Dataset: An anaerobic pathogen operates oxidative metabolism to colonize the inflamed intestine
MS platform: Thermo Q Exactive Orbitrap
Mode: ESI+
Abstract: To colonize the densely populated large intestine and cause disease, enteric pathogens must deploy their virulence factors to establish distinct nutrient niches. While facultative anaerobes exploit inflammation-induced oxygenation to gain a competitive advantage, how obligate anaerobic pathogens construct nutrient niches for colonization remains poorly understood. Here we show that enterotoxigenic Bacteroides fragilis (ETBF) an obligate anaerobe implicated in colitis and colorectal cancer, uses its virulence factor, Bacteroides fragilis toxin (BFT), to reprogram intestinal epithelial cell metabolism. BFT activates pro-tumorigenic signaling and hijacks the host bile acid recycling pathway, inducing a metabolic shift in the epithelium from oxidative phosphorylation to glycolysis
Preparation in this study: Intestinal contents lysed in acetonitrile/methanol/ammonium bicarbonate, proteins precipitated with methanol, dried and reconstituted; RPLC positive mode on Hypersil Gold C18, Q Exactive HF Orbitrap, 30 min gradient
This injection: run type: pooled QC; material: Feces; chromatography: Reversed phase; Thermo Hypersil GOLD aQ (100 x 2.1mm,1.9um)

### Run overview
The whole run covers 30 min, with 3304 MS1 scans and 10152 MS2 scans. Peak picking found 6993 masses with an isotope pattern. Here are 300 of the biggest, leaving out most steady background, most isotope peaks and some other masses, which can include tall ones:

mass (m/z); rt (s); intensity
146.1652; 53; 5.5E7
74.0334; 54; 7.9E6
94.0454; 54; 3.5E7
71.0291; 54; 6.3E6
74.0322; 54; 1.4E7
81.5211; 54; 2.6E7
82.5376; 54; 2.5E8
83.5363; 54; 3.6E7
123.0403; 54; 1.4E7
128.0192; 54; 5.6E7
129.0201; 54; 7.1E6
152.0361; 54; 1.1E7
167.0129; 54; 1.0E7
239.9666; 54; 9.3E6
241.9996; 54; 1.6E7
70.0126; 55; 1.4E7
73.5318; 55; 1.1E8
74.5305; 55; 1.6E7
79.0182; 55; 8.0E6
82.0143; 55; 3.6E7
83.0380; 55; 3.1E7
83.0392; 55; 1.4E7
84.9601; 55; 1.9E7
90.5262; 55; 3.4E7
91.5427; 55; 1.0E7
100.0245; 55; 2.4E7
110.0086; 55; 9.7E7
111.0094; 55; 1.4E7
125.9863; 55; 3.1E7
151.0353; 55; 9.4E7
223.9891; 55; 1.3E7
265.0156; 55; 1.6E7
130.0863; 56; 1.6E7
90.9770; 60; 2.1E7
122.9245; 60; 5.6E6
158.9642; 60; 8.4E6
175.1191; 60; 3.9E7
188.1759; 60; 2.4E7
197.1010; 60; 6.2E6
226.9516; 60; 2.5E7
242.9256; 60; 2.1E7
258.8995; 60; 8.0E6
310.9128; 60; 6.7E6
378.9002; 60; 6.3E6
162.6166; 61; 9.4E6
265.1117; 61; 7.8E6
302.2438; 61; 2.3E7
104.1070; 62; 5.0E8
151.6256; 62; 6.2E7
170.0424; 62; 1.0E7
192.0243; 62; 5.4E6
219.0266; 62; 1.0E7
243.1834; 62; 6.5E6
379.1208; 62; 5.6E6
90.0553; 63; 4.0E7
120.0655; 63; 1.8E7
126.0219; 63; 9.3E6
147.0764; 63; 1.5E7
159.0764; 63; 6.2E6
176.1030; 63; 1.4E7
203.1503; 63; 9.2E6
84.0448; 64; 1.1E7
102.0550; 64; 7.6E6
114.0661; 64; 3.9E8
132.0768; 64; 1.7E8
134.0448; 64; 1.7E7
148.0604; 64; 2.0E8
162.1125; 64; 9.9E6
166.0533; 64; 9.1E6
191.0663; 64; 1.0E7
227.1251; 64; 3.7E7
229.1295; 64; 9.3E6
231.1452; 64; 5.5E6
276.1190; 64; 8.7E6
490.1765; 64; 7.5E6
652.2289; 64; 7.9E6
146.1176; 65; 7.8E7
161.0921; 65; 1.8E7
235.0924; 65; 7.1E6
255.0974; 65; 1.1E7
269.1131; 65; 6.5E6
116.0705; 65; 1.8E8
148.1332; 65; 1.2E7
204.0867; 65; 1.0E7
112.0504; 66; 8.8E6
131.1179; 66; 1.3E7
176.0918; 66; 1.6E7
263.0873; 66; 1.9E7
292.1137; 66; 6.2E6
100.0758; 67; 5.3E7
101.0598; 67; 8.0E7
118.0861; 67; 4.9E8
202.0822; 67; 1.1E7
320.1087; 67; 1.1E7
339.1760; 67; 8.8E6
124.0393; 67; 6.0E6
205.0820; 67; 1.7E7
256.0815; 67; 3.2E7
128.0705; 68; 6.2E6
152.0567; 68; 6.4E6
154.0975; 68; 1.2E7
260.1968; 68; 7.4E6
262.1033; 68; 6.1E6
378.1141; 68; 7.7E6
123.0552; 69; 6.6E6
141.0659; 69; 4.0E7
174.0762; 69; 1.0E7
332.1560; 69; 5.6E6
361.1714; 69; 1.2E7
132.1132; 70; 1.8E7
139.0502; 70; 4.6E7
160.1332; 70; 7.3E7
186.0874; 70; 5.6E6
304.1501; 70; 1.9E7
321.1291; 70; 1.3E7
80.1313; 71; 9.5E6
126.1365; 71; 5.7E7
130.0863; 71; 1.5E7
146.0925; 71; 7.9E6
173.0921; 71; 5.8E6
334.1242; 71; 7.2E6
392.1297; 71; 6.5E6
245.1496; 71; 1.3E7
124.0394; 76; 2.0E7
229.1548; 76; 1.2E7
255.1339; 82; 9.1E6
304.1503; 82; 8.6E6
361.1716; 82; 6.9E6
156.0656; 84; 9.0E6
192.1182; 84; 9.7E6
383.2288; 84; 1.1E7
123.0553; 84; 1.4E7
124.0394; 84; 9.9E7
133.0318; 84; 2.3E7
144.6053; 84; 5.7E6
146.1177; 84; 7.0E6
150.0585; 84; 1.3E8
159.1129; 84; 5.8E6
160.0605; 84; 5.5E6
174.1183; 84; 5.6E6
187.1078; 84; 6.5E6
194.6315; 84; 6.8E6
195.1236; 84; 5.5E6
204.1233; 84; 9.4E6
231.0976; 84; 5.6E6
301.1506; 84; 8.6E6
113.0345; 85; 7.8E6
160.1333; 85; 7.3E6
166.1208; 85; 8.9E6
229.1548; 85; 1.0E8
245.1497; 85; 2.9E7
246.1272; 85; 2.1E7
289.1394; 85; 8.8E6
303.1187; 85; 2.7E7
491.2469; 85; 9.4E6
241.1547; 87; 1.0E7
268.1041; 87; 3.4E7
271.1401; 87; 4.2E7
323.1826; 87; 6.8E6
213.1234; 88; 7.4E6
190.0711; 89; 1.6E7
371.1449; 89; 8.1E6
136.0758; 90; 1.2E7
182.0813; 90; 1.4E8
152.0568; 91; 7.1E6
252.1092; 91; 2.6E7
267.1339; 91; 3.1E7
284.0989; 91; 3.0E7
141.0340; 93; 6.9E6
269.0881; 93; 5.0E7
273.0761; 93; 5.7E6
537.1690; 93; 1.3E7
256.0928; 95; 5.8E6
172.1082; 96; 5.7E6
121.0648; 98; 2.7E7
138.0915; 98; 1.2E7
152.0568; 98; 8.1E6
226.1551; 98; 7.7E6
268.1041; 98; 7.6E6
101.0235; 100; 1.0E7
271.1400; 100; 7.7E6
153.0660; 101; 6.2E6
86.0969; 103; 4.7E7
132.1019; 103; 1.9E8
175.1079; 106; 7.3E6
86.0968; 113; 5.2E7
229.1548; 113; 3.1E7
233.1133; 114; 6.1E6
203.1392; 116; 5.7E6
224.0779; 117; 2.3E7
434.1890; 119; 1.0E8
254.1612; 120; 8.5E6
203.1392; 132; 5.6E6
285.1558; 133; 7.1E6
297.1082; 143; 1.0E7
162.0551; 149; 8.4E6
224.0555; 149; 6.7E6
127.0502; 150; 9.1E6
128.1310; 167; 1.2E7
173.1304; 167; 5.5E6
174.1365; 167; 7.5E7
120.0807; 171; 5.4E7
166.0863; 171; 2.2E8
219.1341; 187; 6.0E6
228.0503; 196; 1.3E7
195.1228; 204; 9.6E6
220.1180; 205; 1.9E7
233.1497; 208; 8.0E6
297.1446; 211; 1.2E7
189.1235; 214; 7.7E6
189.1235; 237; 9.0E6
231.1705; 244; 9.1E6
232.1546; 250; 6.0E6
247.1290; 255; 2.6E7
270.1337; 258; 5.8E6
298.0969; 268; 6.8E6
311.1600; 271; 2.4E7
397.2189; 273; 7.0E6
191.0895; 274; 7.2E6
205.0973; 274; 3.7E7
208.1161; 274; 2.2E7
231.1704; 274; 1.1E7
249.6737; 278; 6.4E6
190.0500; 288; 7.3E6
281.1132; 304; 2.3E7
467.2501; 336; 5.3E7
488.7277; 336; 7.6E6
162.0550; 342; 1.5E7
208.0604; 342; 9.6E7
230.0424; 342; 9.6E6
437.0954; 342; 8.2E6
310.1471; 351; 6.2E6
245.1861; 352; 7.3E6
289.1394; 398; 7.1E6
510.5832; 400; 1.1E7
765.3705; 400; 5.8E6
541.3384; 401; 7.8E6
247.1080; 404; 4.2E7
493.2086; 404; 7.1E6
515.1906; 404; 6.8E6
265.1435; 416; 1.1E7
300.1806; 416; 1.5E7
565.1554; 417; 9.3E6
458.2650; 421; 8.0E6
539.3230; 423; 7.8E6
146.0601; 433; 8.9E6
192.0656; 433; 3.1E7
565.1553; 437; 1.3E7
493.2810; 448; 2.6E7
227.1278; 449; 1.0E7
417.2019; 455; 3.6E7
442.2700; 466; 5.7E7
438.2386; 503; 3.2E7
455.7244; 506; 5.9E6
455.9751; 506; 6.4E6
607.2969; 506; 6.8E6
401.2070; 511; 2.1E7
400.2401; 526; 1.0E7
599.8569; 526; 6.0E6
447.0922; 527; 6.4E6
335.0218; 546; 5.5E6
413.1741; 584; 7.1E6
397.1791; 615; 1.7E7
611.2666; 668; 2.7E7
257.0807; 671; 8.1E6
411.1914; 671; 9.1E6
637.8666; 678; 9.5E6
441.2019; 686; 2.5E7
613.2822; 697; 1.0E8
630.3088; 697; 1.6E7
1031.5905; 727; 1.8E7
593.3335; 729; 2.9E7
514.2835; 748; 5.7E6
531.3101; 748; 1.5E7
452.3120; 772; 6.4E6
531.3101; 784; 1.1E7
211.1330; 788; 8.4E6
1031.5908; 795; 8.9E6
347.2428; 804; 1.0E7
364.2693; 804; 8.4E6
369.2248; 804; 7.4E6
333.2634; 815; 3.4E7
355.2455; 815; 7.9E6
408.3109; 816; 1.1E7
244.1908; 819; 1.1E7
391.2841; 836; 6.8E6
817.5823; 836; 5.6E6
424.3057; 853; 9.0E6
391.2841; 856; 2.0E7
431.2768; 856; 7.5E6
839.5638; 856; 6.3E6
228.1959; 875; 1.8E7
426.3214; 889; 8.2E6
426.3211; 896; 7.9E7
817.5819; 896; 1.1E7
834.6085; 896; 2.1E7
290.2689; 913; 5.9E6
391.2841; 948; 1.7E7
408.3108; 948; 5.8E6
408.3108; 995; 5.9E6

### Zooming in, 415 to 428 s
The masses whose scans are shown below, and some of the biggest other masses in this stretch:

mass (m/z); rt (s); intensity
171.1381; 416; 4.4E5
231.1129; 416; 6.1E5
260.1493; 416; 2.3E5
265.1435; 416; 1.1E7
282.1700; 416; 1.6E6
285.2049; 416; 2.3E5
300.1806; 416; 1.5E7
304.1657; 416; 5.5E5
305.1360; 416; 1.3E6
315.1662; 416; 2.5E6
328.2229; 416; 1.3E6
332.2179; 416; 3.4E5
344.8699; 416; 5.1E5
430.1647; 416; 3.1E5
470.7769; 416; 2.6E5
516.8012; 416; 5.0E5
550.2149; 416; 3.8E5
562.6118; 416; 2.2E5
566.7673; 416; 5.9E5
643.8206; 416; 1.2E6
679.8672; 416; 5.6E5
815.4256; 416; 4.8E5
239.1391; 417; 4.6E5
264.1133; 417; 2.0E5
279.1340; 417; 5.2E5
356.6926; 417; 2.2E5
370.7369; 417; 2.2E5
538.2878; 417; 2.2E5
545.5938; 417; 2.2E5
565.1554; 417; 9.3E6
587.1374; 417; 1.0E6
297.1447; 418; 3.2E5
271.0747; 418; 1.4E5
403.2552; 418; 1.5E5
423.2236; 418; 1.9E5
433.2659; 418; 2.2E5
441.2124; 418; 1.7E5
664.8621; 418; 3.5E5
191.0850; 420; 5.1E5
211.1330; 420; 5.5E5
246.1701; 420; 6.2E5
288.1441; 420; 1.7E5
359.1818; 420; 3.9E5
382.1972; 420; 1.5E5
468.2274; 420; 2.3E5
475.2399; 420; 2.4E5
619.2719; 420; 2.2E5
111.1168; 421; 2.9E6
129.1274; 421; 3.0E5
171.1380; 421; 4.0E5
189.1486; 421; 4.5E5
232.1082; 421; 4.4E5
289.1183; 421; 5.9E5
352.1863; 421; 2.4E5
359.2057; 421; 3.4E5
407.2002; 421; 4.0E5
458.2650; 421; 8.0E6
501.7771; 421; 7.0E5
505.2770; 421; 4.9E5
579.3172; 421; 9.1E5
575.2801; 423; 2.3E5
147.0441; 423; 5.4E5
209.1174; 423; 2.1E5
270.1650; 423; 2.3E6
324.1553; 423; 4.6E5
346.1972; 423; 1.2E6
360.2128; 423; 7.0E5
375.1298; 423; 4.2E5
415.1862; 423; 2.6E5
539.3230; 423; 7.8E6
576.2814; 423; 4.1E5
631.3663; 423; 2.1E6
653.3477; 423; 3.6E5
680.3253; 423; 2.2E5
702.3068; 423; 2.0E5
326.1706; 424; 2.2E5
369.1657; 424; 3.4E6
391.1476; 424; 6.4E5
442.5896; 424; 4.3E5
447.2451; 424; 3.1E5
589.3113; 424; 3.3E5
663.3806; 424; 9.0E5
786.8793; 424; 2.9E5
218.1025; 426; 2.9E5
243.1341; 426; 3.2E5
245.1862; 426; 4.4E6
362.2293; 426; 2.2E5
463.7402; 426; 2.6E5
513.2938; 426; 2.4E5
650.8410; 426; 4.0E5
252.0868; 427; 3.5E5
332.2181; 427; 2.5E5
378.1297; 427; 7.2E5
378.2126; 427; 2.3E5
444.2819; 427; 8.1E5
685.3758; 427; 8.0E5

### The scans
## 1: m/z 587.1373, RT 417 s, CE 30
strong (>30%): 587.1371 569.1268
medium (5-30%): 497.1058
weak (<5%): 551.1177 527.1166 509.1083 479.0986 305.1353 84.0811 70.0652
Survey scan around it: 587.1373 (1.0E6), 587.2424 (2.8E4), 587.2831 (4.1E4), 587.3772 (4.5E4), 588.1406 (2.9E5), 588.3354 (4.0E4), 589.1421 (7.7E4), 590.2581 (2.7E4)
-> Likely formula C26H28O14 ([M+Na]+, ion C26H28NaO14+). (p = 0.97). Class: Flavonoids.
Peaks: 587.1371 C26H28NaO14+ precursor; 569.1268 C26H26NaO13+ loss of H2O; 527.1166 C24H24NaO12+ loss of C2H4O2; 509.1083 C26H21O11+; 497.1058 C23H22NaO11+ loss of C3H6O3; 479.0986 C25H19O10+; 305.1353 C15H22NaO5+
Ranked candidates for C26H28O14 [M+Na]+: 0.07 Isoschaftoside, O=c1cc(-c2ccc(O)cc2)oc2c(C3OC(CO)C(O)C(O)C3O)c(O)c(C3OCC(O)C(O)C3O)c(O)c12; 0.06 Schaftoside, O=c1cc(-c2ccc(O)cc2)oc2c(C3OCC(O)C(O)C3O)c(O)c(C3OC(CO)C(O)C(O)C3O)c(O)c12; 0.04 Apigenin 6-C-glucoside 8-C-arabinoside, O=c1cc(-c2ccc(O)cc2)oc2c(C3OC(CO)C(O)C3O)c(O)c(C3OC(CO)C(O)C(O)C3O)c(O)c12; 0.83 not listed

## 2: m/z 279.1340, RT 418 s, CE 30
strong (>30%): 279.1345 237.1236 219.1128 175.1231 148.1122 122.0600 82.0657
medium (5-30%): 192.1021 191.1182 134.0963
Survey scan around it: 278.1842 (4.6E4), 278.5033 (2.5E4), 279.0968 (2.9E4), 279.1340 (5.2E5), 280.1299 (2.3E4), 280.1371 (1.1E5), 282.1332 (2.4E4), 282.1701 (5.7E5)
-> Best ion formula, uncertain: C14H19N2O4+. (p = 0.52).
Peaks: 279.1345 C14H19N2O4+ precursor; 237.1236 C12H17N2O3+ loss of C2H2O; 219.1128 C12H15N2O2+ loss of C2H4O2; 192.1021 C11H14NO2+ loss of C3H5NO2; 191.1182 C11H15N2O+ loss of C3H4O3; 175.1231 C11H15N2+; 148.1122 C10H14N+; 134.0963 C9H12N+; 122.0600 C7H8NO+; 82.0657 C5H8N+

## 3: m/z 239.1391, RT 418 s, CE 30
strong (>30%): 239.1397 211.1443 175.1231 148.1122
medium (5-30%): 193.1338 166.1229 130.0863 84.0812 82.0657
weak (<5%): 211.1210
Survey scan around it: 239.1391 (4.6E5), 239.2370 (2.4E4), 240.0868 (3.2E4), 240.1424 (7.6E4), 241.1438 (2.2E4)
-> Best ion formula, uncertain: C12H19N2O3+. (p = 0.82). Class: Carboxylic acids and derivatives.
Peaks: 239.1397 C12H19N2O3+ precursor; 211.1443 C11H19N2O2+ loss of CO; 193.1338 C11H17N2O+ loss of CH2O2; 175.1231 C11H15N2+ loss of CH2O2 + H2O; 166.1229 C10H16NO+ loss of C2H3NO2; 148.1122 C10H14N+ loss of C2H5NO3; 130.0863 C6H12NO2+; 84.0812 C5H10N+; 82.0657 C5H8N+
Ranked candidates for C12H18N2O3 [M+H]+: 0.19 2-amino-6-(2-formyl-5-methylpyrrol-1-yl)hexanoic acid, Cc1ccc(C=O)n1CCCCC(N)C(=O)O (in silico); 0.81 not listed

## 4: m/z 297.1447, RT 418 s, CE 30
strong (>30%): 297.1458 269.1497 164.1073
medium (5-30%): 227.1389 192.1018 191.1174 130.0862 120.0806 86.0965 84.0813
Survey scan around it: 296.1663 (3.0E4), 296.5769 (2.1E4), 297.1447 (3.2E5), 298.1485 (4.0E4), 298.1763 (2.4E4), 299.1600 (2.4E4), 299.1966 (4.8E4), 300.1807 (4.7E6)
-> Best ion formula, uncertain: C14H21N2O5+. (p = 0.78).
Peaks: 297.1458 C14H21N2O5+ precursor; 269.1497 C13H21N2O4+ loss of CO; 227.1389 C11H19N2O3+ loss of C3H2O2; 192.1018 C11H14NO2+; 191.1174 C11H15N2O+; 164.1073 C10H14NO+; 130.0862 C6H12NO2+; 120.0806 C8H10N+; 86.0965 C5H12N+; 84.0813 C5H10N+

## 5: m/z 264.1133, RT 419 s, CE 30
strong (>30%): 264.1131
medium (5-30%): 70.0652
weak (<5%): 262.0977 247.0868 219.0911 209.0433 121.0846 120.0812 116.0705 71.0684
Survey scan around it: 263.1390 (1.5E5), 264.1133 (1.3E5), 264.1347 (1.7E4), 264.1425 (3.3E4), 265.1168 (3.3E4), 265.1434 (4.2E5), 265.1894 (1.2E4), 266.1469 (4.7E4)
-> Best ion formula, uncertain: C16H14N3O+.

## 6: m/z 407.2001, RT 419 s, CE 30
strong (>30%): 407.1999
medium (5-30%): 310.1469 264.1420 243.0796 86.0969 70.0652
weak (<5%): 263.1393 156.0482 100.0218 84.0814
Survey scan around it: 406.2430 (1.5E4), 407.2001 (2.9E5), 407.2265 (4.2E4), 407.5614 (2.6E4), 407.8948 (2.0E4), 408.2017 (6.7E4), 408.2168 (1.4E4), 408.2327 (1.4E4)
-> Tentative formulas, best first: C21H31N2O4S+ 0.65. Top candidate: [M+H]+ of C21H30N2O4S. Assuming C21H31N2O4S+: assigned ions: 310.1469 C16H24NO3S+, 264.1420 C15H22NOS+, 263.1393 C14H19N2O3+, 243.0796 C10H15N2O3S+, 156.0482 C7H10NOS+, 100.0218 C4H6NS+, 86.0969 C5H12N+, 84.0814 C5H10N+, 70.0652 C4H8N+.

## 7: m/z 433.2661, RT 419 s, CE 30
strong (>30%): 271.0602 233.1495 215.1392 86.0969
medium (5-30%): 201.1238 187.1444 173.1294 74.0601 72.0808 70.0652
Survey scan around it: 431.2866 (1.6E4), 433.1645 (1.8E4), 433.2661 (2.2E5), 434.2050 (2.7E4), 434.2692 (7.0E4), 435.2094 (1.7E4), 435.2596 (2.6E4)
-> Likely formula C19H36N4O7 ([M+H]+, ion C19H37N4O7+). (p = 0.77).
Peaks: 233.1495 C10H21N2O4+; 215.1392 C10H19N2O3+; 201.1238 C9H17N2O3+; 187.1444 C9H19N2O2+; 173.1294 C8H17N2O2+; 86.0969 C5H12N+; 74.0601 C3H8NO+; 72.0808 C4H10N+; 70.0652 C4H8N+

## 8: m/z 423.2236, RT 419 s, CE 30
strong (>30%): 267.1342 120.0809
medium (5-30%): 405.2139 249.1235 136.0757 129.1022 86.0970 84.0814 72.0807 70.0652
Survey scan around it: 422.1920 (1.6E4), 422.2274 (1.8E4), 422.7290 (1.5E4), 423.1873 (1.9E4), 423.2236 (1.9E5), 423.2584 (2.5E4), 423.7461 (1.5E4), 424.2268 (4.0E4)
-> Likely formula C20H30N4O6 ([M+H]+, ion C20H31N4O6+). (p = 0.96).
Peaks: 405.2139 C20H29N4O5+ loss of H2O; 267.1342 C13H19N2O4+; 249.1235 C13H17N2O3+; 136.0757 C8H10NO+; 129.1022 C6H13N2O+; 120.0809 C8H10N+; 86.0970 C5H12N+; 84.0814 C5H10N+; 72.0807 C4H10N+; 70.0652 C4H8N+

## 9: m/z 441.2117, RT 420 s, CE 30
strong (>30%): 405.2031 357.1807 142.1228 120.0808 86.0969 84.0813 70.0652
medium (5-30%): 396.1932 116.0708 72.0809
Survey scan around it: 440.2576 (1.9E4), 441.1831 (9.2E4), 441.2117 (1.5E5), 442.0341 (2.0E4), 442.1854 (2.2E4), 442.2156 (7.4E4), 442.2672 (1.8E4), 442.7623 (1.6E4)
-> Low-mass fragments fit 142.1228 C8H16NO+, 120.0808 C8H10N+, 116.0708 C5H10NO2+, 86.0969 C5H12N+, 84.0813 C5H10N+, 72.0809 C4H10N+, 70.0652 C4H8N+.

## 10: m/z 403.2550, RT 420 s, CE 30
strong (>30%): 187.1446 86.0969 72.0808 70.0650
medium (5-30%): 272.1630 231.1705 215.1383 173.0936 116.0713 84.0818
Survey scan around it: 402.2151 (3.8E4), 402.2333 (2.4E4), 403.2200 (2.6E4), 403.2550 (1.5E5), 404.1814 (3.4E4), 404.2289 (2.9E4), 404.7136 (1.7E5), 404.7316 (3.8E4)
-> Likely formula C18H34N4O6 ([M+H]+, ion C18H35N4O6+). (p = 0.93). Class: Polypeptides.
Peaks: 231.1705 C11H23N2O3+; 215.1383 C10H19N2O3+; 187.1446 C9H19N2O2+; 116.0713 C5H10NO2+; 86.0969 C5H12N+; 84.0818 C5H10N+; 72.0808 C4H10N+; 70.0650 C4H8N+

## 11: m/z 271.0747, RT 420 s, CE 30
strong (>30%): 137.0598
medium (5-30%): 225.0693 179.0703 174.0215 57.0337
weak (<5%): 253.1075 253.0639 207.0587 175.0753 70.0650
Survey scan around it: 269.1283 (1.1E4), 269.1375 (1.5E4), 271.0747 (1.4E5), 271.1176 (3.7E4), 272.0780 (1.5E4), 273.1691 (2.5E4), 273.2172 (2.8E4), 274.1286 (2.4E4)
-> Best ion formula, uncertain: C11H15N2O4S+. (p = 0.80).
Peaks: 253.0639 C11H13N2O3S+ loss of H2O; 225.0693 C10H13N2O2S+ loss of CH2O2; 179.0703 C10H11O3+ loss of CH4N2OS; 175.0753 C11H11O2+ loss of H4N2O2S; 174.0215 C6H8NO3S+ loss of C5H7NO; 137.0598 C8H9O2+; 70.0650 C4H8N+; 57.0337 C3H5O+

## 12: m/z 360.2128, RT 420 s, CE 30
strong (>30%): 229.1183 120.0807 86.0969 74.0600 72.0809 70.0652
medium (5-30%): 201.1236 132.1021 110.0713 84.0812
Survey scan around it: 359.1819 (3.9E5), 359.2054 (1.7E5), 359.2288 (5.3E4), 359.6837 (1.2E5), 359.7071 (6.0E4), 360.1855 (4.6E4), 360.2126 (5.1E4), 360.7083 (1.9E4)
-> Likely formula C16H29N3O6 ([M+H]+, ion C16H30N3O6+). (p = 0.95).
Peaks: 229.1183 C10H17N2O4+; 201.1236 C9H17N2O3+; 132.1021 C6H14NO2+; 120.0807 C8H10N+; 110.0713 C5H8N3+; 86.0969 C5H12N+; 84.0812 C5H10N+; 74.0600 C3H8NO+; 72.0809 C4H10N+; 70.0652 C4H8N+

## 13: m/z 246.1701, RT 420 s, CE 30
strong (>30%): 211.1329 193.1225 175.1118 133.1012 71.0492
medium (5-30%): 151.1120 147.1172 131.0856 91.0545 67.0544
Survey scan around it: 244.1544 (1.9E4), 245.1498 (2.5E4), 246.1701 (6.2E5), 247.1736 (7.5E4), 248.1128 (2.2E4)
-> Ion formula C12H24NO4+; adduct and structure open. (p = 1.00).
Peaks: 211.1329 C12H19O3+ loss of H2O + NH3; 193.1225 C12H17O2+ loss of 2 H2O + NH3; 175.1118 C12H15O+; 151.1120 C10H15O+; 147.1172 C11H15+; 133.1012 C10H13+; 131.0856 C10H11+; 91.0545 C7H7+; 71.0492 C4H7O+; 67.0544 C5H7+

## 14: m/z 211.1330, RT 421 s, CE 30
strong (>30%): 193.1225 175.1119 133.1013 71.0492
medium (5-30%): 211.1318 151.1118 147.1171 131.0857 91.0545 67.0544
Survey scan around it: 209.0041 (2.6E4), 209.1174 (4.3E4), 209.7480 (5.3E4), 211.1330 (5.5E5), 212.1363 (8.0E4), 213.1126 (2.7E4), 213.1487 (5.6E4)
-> Ion formula C12H19O3+; adduct and structure open. (p = 1.00).
Peaks: 211.1318 C12H19O3+ precursor; 193.1225 C12H17O2+ loss of H2O; 175.1119 C12H15O+ loss of 2 H2O; 151.1118 C10H15O+ loss of C2H4O2; 147.1171 C11H15+ loss of CH2O2 + H2O; 133.1013 C10H13+ loss of C2H6O3; 131.0857 C10H11+; 91.0545 C7H7+; 71.0492 C4H7O+; 67.0544 C5H7+

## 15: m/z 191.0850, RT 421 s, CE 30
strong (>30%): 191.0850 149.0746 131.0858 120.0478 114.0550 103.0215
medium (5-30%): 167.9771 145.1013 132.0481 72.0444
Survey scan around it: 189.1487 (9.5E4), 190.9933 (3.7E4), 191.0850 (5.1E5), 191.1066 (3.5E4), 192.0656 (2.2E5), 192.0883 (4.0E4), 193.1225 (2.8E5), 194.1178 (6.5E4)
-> Likely formula C7H14N2O2S ([M+H]+, ion C7H15N2O2S+). (p = 0.86). Class: Carboxylic acids and derivatives.
Peaks: 191.0850 C7H15N2O2S+ precursor; 149.0746 C5H13N2OS+ loss of C2H2O; 132.0481 C5H10NOS+ loss of C2H5NO; 120.0478 C4H10NOS+ loss of C3H5NO; 114.0550 C5H8NO2+ loss of C2H7NS; 103.0215 C4H7OS+ loss of C3H8N2O; 72.0444 C3H6NO+
Ranked candidates for C7H14N2O2S [M+H]+: 0.38 S-[2-(3-aminopropanoylamino)ethyl] ethanethioate, CC(=O)SCCNC(=O)CCN; 0.04 CC(=O)NCCC(=O)SCCN (in silico); 0.58 not listed

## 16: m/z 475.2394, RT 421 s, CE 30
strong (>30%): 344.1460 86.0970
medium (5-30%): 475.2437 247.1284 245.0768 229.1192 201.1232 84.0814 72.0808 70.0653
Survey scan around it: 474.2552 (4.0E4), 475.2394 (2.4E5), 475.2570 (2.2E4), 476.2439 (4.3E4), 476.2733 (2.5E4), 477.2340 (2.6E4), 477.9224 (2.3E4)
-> Likely formula C20H34N4O9 ([M+H]+, ion C20H35N4O9+). (p = 0.96). Class: Polypeptides.
Peaks: 475.2437 C20H35N4O9+ precursor; 344.1460 C14H22N3O7+; 247.1284 C10H19N2O5+; 245.0768 C9H13N2O6+; 229.1192 C10H17N2O4+; 201.1232 C9H17N2O3+; 86.0970 C5H12N+; 84.0814 C5H10N+; 72.0808 C4H10N+; 70.0653 C4H8N+

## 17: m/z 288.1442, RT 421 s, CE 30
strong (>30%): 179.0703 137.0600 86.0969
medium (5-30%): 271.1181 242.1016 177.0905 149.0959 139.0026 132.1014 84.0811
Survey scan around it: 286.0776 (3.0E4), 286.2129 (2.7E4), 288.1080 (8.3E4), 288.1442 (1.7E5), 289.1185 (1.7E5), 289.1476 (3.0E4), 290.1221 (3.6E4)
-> Ion formula C13H22NO6+; adduct and structure open. (p = 0.97).
Peaks: 271.1181 C13H19O6+ loss of NH3; 242.1016 C11H16NO5+ loss of C2H6O; 179.0703 C10H11O3+; 177.0905 C11H13O2+; 149.0959 C10H13O+; 137.0600 C8H9O2+

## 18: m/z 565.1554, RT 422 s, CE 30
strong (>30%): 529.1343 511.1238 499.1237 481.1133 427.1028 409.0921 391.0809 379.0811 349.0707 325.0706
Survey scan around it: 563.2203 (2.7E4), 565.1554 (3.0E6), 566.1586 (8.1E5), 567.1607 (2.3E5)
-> Comes out with scan 1, and the two masses fit one molecule, C26H28O14, as [M+Na]+ there and [M+H]+ here. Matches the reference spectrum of Isoschaftoside. Formula C26H28O14, ion [M+H]+, structure O=c1cc(-c2ccc(O)cc2)oc2c(C3OC(CO)C(O)C(O)C3O)c(O)c(C3OCC(O)C(O)C3O)c(O)c12. The spectrum does not separate it from Schaftoside (O=c1cc(-c2ccc(O)cc2)oc2c(C3OCC(O)C(O)C3O)c(O)c(C3OC(CO)C(O)C(O)C3O)c(O)c12). Class: Phenylpropanoids and polyketides / Flavonoids.
Peaks: 529.1343 C26H25O12+ loss of 2 H2O; 511.1238 C26H23O11+ loss of 3 H2O; 499.1237 C25H23O11+; 481.1133 C25H21O10+; 427.1028 C22H19O9+; 325.0706 C18H13O6+

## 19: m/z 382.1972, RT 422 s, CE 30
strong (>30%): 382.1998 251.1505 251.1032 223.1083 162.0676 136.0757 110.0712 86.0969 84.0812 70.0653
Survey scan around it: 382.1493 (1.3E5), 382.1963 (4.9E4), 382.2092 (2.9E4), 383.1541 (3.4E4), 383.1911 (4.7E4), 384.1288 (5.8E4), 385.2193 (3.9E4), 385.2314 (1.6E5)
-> Best ion formula, uncertain: C18H28N3O6+. (p = 0.58) The spectrum may be mixed.
Peaks: 382.1998 C18H28N3O6+ precursor; 251.1032 C12H15N2O4+; 223.1083 C11H15N2O3+; 162.0676 C10H10O2+•; 136.0757 C8H10NO+; 110.0712 C5H8N3+; 86.0969 C5H12N+; 84.0812 C5H10N+; 70.0653 C4H8N+
Ranked candidates for C18H27N3O6 [M+H]+: 0.13 Ser-Tyr-Leu, CC(C)CC(NC(=O)C(Cc1ccc(O)cc1)NC(=O)C(N)CO)C(=O)O; 0.09 Tyr-Ser-Leu, CC(C)CC(NC(=O)C(CO)NC(=O)C(N)Cc1ccc(O)cc1)C(=O)O; 0.05 Ser-Tyr-Ile, CCC(C)C(NC(=O)C(Cc1ccc(O)cc1)NC(=O)C(N)CO)C(=O)O; 0.04 Leu-Ser-Tyr, CC(C)CC(N)C(=O)NC(CO)C(=O)NC(Cc1ccc(O)cc1)C(=O)O; 0.69 not listed

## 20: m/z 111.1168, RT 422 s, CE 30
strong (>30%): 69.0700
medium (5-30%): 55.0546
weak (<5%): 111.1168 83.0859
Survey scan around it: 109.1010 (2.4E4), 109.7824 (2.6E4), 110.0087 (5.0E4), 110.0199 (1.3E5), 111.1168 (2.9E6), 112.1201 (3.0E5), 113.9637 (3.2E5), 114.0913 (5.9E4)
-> Ion formula C8H15+; adduct and structure open. (p = 1.00).
Peaks: 111.1168 C8H15+ precursor; 69.0700 C5H9+ loss of C3H6; 55.0546 C4H7+ loss of C4H8

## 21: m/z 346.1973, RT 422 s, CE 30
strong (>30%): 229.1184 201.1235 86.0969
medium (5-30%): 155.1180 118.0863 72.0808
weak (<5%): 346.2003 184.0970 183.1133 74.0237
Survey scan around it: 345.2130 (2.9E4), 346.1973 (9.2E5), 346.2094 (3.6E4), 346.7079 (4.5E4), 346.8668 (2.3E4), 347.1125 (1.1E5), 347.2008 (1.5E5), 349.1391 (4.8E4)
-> Likely formula C15H27N3O6 ([M+H]+, ion C15H28N3O6+). (p = 0.99).
Peaks: 346.2003 C15H28N3O6+ precursor; 229.1184 C10H17N2O4+; 201.1235 C9H17N2O3+; 184.0970 C9H14NO3+; 155.1180 C8H15N2O+; 118.0863 C5H12NO2+; 86.0969 C5H12N+; 72.0808 C4H10N+
Ranked candidates for C15H27N3O6 [M+H]+: 0.14 Leu-Asp-Val, CC(C)CC(N)C(=O)NC(CC(=O)O)C(=O)NC(C(=O)O)C(C)C; 0.13 Asp-Leu-Val, CC(C)CC(NC(=O)C(N)CC(=O)O)C(=O)NC(C(=O)O)C(C)C; 0.08 Asp-Ile-Val, CCC(C)C(NC(=O)C(N)CC(=O)O)C(=O)NC(C(=O)O)C(C)C; 0.05 Ile-Asp-Val, CCC(C)C(N)C(=O)NC(CC(=O)O)C(=O)NC(C(=O)O)C(C)C; 0.60 not listed

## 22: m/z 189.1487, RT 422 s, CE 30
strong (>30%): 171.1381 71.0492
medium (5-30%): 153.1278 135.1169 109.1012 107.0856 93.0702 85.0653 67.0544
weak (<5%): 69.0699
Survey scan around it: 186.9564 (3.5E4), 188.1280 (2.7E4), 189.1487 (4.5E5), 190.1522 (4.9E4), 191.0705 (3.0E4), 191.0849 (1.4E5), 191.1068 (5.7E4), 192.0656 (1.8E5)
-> Likely formula C10H20O3 ([M+H]+, ion C10H21O3+). (p = 0.97).
Peaks: 171.1381 C10H19O2+ loss of H2O; 153.1278 C10H17O+ loss of 2 H2O; 135.1169 C10H15+ loss of 3 H2O; 109.1012 C8H13+; 107.0856 C8H11+; 93.0702 C7H9+; 85.0653 C5H9O+; 71.0492 C4H7O+; 69.0699 C5H9+; 67.0544 C5H7+
Ranked candidates for C10H20O3 [M+H]+: 0.06 10-Hydroxydecanoic acid, O=C(O)CCCCCCCCCO; 0.04 2,6-Dimethyl-7-octene-2,3,6-triol, C=CC(C)(O)CCC(O)C(C)(C)O; 0.90 not listed

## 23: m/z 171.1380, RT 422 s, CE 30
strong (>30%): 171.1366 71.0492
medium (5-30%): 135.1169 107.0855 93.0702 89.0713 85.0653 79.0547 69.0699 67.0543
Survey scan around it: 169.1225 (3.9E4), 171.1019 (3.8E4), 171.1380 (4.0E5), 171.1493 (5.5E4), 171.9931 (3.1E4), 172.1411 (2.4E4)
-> Appears at about the same time as scan 22, and together they fit one molecule, C10H20O3, as [M+H]+ there and [M+H-H2O]+ here. So this ion is probably C10H19O2+.
Peaks: 171.1366 C10H19O2+ precursor; 135.1169 C10H15+ loss of 2 H2O; 107.0855 C8H11+; 93.0702 C7H9+; 85.0653 C5H9O+ loss of C5H10O; 79.0547 C6H7+; 71.0492 C4H7O+; 69.0699 C5H9+; 67.0543 C5H7+

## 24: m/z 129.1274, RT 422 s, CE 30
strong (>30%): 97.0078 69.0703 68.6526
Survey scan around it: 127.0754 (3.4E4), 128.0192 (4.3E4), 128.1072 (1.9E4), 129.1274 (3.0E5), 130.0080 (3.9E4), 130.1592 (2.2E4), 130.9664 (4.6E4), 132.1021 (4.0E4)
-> Ion formula C8H17O+; adduct and structure open. A better scan would help confirm this. Much of the strong signal is not assigned to this ion.

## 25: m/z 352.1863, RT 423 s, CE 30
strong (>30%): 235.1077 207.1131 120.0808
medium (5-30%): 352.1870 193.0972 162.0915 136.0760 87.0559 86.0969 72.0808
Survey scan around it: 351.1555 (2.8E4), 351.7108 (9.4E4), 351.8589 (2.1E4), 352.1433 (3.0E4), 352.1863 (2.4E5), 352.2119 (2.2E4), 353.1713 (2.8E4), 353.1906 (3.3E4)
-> Likely formula C17H25N3O5 ([M+H]+, ion C17H26N3O5+). (p = 0.97).
Peaks: 352.1870 C17H26N3O5+ precursor; 235.1077 C12H15N2O3+; 207.1131 C11H15N2O2+; 193.0972 C10H13N2O2+; 162.0915 C10H12NO+; 136.0760 C8H10NO+; 120.0808 C8H10N+; 87.0559 C3H7N2O+; 86.0969 C5H12N+; 72.0808 C4H10N+

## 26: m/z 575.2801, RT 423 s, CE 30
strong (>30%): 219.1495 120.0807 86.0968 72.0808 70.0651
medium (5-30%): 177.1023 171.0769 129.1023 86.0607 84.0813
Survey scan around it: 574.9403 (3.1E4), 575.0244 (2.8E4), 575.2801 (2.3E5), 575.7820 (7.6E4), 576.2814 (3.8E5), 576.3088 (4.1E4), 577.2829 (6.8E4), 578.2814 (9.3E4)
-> Low-mass fragments fit 171.0769 C7H11N2O3+, 129.1023 C6H13N2O+, 120.0807 C8H10N+, 86.0968 C5H12N+, 84.0813 C5H10N+, 72.0808 C4H10N+, 70.0651 C4H8N+.

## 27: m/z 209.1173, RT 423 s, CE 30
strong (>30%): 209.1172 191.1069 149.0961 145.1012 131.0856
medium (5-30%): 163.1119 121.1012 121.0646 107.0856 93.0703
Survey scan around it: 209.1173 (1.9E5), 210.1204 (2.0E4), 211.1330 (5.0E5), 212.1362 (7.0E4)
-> Ion formula C12H17O3+; adduct and structure open. (p = 1.00).
Peaks: 209.1172 C12H17O3+ precursor; 191.1069 C12H15O2+ loss of H2O; 163.1119 C11H15O+ loss of CH2O2; 149.0961 C10H13O+ loss of C2H4O2; 145.1012 C11H13+ loss of CH2O2 + H2O; 131.0856 C10H11+ loss of C2H6O3; 121.1012 C9H13+ loss of C3H4O3; 121.0646 C8H9O+ loss of C4H8O2; 107.0856 C8H11+; 93.0703 C7H9+

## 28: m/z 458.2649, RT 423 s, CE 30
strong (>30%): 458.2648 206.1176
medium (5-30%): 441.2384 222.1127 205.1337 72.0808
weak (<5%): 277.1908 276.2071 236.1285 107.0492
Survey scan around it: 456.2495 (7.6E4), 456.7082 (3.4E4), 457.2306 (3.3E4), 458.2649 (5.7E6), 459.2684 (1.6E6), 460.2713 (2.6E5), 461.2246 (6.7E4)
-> Likely formula C25H35N3O5 ([M+H]+, ion C25H36N3O5+). (p = 0.99). Class: Phenols.
Peaks: 458.2648 C25H36N3O5+ precursor; 441.2384 C25H33N2O5+ loss of NH3; 277.1908 C16H25N2O2+; 276.2071 C16H26N3O+; 236.1285 C13H18NO3+; 222.1127 C12H16NO3+; 206.1176 C12H16NO2+; 205.1337 C12H17N2O+; 107.0492 C7H7O+; 72.0808 C4H10N+
Ranked candidates for C25H35N3O5 [M+H]+: 0.10 NCCCCN(CCCNC(=O)CCc1ccc(O)cc1)C(=O)CCc1ccc(O)c(O)c1 (in silico); 0.06 NCCCCN(CCCNC(=O)CCc1ccc(O)c(O)c1)C(=O)CCc1ccc(O)cc1 (in silico); 0.84 not listed

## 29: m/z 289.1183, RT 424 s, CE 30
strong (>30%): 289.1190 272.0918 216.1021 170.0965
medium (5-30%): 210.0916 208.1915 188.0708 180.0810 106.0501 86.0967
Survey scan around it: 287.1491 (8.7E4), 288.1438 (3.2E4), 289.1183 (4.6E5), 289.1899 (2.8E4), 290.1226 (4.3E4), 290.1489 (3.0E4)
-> Tentatively O=C(O)CCC1NC(C(=O)O)Cc2c1[nH]c1ccccc21 (C15H16N2O4, [M+H]+). (p = 0.58). Class: Harmala alkaloids.
Peaks: 289.1190 C15H17N2O4+ precursor; 272.0918 C15H14NO4+ loss of NH3; 216.1021 C13H14NO2+ loss of C2H3NO2; 210.0916 C14H12NO+ loss of CH5NO3; 188.0708 C11H10NO2+; 180.0810 C13H10N+; 170.0965 C12H12N+; 106.0501 C3H8NO3+; 86.0967 C5H12N+
Ranked candidates for C15H16N2O4 [M+H]+: 0.58 O=C(O)CCC1NC(C(=O)O)Cc2c1[nH]c1ccccc21; 0.04 O=C(O)CCC1(C(=O)O)NCCc2c1[nH]c1ccccc21; 0.38 not listed

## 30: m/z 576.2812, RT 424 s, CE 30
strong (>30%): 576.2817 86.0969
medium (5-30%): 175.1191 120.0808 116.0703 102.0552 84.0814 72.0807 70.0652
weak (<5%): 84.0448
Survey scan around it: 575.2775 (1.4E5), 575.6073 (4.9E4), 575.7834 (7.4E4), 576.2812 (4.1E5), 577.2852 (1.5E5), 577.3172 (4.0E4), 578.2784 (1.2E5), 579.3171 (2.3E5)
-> Low-mass fragments fit 120.0808 C8H10N+, 116.0703 C5H10NO2+, 102.0552 C4H8NO2+, 86.0969 C5H12N+, 84.0448 C4H6NO+, 72.0807 C4H10N+, 70.0652 C4H8N+.

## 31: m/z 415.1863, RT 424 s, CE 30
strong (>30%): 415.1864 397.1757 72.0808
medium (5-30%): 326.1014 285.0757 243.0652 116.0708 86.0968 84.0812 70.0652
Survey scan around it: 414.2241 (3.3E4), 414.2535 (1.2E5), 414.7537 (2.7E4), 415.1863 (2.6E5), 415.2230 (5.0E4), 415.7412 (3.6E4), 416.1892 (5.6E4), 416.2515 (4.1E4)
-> Likely formula C22H26N2O6 ([M+H]+, ion C22H27N2O6+). (p = 0.79).
Peaks: 415.1864 C22H27N2O6+ precursor; 397.1757 C22H25N2O5+ loss of H2O; 285.0757 C16H13O5+; 243.0652 C14H11O4+; 116.0708 C5H10NO2+; 86.0968 C5H12N+; 84.0812 C5H10N+; 72.0808 C4H10N+; 70.0652 C4H8N+
Ranked candidates for C22H26N2O6 [M+H]+: 0.48 CC(=O)c1c(O)c(C)c(O)c2c1OC1=CC(=O)C(=C(C)NCCCCN)C(=O)C12C; 0.52 not listed

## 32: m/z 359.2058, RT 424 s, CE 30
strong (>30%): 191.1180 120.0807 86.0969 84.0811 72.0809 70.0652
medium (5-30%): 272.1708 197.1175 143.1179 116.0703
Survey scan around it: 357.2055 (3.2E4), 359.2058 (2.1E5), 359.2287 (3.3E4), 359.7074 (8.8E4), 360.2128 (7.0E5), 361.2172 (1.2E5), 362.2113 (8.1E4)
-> Low-mass fragments fit 143.1179 C7H15N2O+, 120.0807 C8H10N+, 116.0703 C5H10NO2+, 86.0969 C5H12N+, 84.0811 C5H10N+, 72.0809 C4H10N+, 70.0652 C4H8N+.

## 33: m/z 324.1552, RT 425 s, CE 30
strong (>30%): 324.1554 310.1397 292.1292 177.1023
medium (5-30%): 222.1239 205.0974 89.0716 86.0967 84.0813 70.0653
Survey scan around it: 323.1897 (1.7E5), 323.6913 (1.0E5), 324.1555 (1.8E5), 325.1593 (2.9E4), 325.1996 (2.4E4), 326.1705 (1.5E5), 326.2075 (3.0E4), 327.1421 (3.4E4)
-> Best ion formula, uncertain: C15H22N3O5+. (p = 0.81).
Peaks: 324.1554 C15H22N3O5+ precursor; 310.1397 C14H20N3O5+ loss of CH2; 292.1292 C14H18N3O4+ loss of CH4O; 222.1239 C11H16N3O2+; 205.0974 C11H13N2O2+; 177.1023 C10H13N2O+; 89.0716 C3H9N2O+; 86.0967 C5H12N+; 84.0813 C5H10N+; 70.0653 C4H8N+

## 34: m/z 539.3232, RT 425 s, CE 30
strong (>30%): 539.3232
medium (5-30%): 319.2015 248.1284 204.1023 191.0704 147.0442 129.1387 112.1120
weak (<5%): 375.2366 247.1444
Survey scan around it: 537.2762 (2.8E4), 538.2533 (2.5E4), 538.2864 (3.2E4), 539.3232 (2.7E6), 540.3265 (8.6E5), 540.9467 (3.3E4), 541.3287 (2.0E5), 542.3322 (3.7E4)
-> Likely formula C30H42N4O5 ([M+H]+, ion C30H43N4O5+). (p = 0.96).
Peaks: 539.3232 C30H43N4O5+ precursor; 319.2015 C18H27N2O3+; 248.1284 C14H18NO3+; 247.1444 C14H19N2O2+; 204.1023 C12H14NO2+; 191.0704 C11H11O3+; 147.0442 C9H7O2+; 129.1387 C7H17N2+; 112.1120 C7H14N+
Ranked candidates for C30H42N4O5 [M+H]+: 0.13 COc1ccc(C=CC(=O)N2CCCCNCCCNC(c3ccc(O)cc3)CC(=O)NCCC2)cc1OC (in silico); 0.87 not listed

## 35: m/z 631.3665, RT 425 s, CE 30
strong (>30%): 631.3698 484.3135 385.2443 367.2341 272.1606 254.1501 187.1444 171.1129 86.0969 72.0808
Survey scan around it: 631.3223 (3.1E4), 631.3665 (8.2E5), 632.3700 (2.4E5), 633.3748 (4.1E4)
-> Likely formula C28H50N6O10 ([M+H]+, ion C28H51N6O10+). (p = 1.00).
Peaks: 631.3698 C28H51N6O10+ precursor; 272.1606 C12H22N3O4+; 254.1501 C12H20N3O3+; 187.1444 C9H19N2O2+; 171.1129 C8H15N2O2+; 86.0969 C5H12N+; 72.0808 C4H10N+

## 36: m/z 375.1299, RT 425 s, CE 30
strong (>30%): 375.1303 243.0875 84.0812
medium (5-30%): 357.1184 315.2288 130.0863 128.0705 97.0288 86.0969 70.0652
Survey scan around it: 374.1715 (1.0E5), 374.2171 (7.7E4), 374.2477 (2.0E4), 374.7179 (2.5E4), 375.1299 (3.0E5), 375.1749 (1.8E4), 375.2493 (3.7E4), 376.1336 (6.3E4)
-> Likely formula C17H18N4O6 ([M+H]+, ion C17H19N4O6+). (p = 0.86). Class: Pteridines and derivatives.
Peaks: 375.1303 C17H19N4O6+ precursor; 243.0875 C12H11N4O2+; 130.0863 C6H12NO2+; 128.0705 C6H10NO2+; 97.0288 C5H5O2+; 86.0969 C5H12N+; 84.0812 C5H10N+; 70.0652 C4H8N+
Ranked candidates for C17H18N4O6 [M+H]+: 0.18 Vitamin B2 aldehyde, Cc1cc2nc3c(=O)[nH]c(=O)nc-3n(CC(O)C(O)C(O)C=O)c2cc1C; 0.09 Cc1cc2nc3c(=O)[nH]c(=O)nc-3n(CC3OC(O)C(O)C3O)c2cc1C; 0.73 not listed

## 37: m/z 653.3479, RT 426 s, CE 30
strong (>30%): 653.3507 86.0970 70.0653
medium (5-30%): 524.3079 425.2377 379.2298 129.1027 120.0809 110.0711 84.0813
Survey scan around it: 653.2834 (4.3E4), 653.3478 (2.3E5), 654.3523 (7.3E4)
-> Appears at about the same time as scan 35, and the two masses fit one molecule, C28H50N6O10, as [M+H]+ there and [M+Na]+ here. That would make the ion C28H50N6NaO10+.
Peaks: 653.3507 C28H50N6NaO10+ precursor; 524.3079 C25H42N5O7+; 379.2298 C14H31N6O6+; 129.1027 C6H13N2O+; 120.0809 C8H10N+; 110.0711 C5H8N3+; 86.0970 C5H12N+; 84.0813 C5H10N+; 70.0653 C4H8N+

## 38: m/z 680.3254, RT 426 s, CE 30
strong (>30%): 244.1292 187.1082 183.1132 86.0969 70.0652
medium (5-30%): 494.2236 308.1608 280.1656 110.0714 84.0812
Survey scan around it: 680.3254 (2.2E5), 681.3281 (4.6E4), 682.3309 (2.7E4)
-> Likely formula C30H45N7O11 ([M+H]+, ion C30H46N7O11+). (p = 0.81). Class: Polypeptides.
Peaks: 494.2236 C22H32N5O8+; 308.1608 C15H22N3O4+; 280.1656 C14H22N3O3+; 244.1292 C10H18N3O4+; 187.1082 C8H15N2O3+; 183.1132 C9H15N2O2+; 110.0714 C5H8N3+; 86.0969 C5H12N+; 84.0812 C5H10N+; 70.0652 C4H8N+

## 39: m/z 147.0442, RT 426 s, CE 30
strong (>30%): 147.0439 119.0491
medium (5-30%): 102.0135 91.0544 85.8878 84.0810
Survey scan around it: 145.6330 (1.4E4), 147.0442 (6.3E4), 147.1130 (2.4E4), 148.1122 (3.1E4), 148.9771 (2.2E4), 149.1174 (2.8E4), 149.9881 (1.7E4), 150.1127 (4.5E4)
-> Precursor loses CO to 119.0491. Low-mass fragments fit 91.0544 C7H7+, 84.0810 C5H10N+.

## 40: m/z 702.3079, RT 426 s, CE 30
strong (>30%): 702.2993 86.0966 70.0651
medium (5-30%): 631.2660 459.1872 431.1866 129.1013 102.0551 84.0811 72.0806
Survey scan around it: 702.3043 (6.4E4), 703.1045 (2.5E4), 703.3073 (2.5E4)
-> Appears at about the same time as scan 38, and the two masses fit one molecule, C30H45N7O11, as [M+H]+ there and [M+Na]+ here. Going by this scan only: Low-mass fragments fit 102.0551 C4H8NO2+, 86.0966 C5H12N+, 84.0811 C5H10N+, 72.0806 C4H10N+, 70.0651 C4H8N+.

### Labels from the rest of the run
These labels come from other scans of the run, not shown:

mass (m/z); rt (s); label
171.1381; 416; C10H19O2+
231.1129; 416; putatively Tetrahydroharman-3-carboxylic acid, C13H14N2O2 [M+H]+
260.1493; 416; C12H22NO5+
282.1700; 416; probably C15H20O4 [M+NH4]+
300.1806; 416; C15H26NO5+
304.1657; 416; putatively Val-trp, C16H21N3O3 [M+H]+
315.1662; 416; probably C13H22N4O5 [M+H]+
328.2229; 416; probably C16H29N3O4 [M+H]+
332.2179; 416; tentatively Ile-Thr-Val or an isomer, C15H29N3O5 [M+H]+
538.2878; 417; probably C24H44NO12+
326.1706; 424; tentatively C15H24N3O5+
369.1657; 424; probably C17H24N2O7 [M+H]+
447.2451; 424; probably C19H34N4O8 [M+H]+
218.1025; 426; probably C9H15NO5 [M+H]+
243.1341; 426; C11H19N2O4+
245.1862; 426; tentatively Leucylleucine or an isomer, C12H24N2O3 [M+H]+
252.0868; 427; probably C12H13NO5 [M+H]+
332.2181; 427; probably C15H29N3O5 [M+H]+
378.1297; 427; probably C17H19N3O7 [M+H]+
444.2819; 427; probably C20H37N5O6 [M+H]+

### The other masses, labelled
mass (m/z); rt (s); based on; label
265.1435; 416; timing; probably [M+H-H2O]+ of the molecule that gives 300.1806 (C15H22O5)
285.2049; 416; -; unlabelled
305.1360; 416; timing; probably [M+Na]+ of the molecule that gives 300.1806 (C15H22O5)
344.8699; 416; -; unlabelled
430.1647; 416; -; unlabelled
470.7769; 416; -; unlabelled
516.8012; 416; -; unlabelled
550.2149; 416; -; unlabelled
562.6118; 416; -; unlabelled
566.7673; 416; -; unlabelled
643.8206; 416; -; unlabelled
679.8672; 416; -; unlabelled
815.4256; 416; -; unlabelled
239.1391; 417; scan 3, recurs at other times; tentatively C12H19N2O3+ (perhaps background, or a peak's tail)
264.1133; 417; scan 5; tentatively C16H14N3O+
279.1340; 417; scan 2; tentatively C14H19N2O4+
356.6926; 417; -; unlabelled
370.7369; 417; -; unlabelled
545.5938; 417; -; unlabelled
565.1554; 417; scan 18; putatively Isoschaftoside or an isomer, C26H28O14 [M+H]+
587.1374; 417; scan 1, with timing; probably [M+Na]+ of the molecule that gives 565.1554 (putatively Isoschaftoside or an isomer)
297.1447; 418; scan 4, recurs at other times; tentatively C14H21N2O5+ (perhaps background, or a peak's tail)
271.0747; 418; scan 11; tentatively C11H15N2O4S+
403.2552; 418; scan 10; probably C18H34N4O6 [M+H]+
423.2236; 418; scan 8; probably C20H30N4O6 [M+H]+
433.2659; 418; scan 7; probably C19H36N4O7 [M+H]+
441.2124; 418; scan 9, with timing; probably [M+K]+ of the molecule that gives 403.2552 (C18H34N4O6)
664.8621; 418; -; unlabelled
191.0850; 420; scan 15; probably C7H14N2O2S [M+H]+
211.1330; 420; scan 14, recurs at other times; C12H19O3+ (perhaps background, or a peak's tail)
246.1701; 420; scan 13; C12H24NO4+
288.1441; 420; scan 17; C13H22NO6+
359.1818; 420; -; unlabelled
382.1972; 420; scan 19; tentatively C18H28N3O6+ (the spectrum may be mixed)
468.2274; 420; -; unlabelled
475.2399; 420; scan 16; probably C20H34N4O9 [M+H]+
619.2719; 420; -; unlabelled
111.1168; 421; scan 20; C8H15+
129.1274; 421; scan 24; probably C8H17O+ (the spectrum may be mixed)
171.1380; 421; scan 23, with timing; probably [M+H-H2O]+ of the molecule that gives 189.1486 (C10H20O3)
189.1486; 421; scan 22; probably C10H20O3 [M+H]+
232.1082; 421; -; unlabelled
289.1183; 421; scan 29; tentatively O=C(O)CCC1NC(C(=O)O)Cc2c1[nH]c1ccccc21, C15H16N2O4 [M+H]+
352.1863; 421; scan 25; probably C17H25N3O5 [M+H]+
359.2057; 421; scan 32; unlabelled
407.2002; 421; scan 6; unlabelled
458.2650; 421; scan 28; probably C25H35N3O5 [M+H]+
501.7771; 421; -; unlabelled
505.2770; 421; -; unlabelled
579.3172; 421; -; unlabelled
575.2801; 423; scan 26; unlabelled
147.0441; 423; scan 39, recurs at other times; unlabelled (perhaps background, or a peak's tail)
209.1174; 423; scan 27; C12H17O3+
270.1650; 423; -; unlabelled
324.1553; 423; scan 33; tentatively C15H22N3O5+
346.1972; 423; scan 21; probably C15H27N3O6 [M+H]+
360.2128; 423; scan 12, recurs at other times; probably C16H29N3O6 [M+H]+ (perhaps background, or a peak's tail)
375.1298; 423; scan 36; probably C17H18N4O6 [M+H]+
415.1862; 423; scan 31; probably C22H26N2O6 [M+H]+
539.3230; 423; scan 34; probably C30H42N4O5 [M+H]+
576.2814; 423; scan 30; unlabelled
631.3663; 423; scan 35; probably C28H50N6O10 [M+H]+
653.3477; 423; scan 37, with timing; probably [M+Na]+ of the molecule that gives 631.3663 (C28H50N6O10)
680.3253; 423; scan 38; probably C30H45N7O11 [M+H]+
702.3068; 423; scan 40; unlabelled
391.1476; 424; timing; probably [M+Na]+ of the molecule that gives 369.1657 (C17H24N2O7)
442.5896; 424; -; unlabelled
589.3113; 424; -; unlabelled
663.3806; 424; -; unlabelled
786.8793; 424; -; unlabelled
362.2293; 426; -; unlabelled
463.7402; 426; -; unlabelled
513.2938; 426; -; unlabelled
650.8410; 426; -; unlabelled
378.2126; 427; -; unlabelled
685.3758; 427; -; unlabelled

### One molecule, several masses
- At 416 s, 3 masses probably come from one molecule, C15H22O5: 300.1806 [M+NH4]+, 305.1360 [M+Na]+ and 265.1435 [M+H-H2O]+.
- At 417 s, 2 masses probably come from one molecule, putatively Isoschaftoside or an isomer (C26H28O14): 565.1554 [M+H]+ and 587.1374 [M+Na]+.
- At 418 s, 2 masses probably come from one molecule, C18H34N4O6: 403.2552 [M+H]+ and 441.2124 [M+K]+.
- At 421 s, 2 masses probably come from one molecule, C10H20O3: 189.1486 [M+H]+ and 171.1380 [M+H-H2O]+.
- At 423 s, 2 masses probably come from one molecule, C28H50N6O10: 631.3663 [M+H]+ and 653.3477 [M+Na]+.
- At 424 s, 2 masses probably come from one molecule, C17H24N2O7: 369.1657 [M+H]+ and 391.1476 [M+Na]+.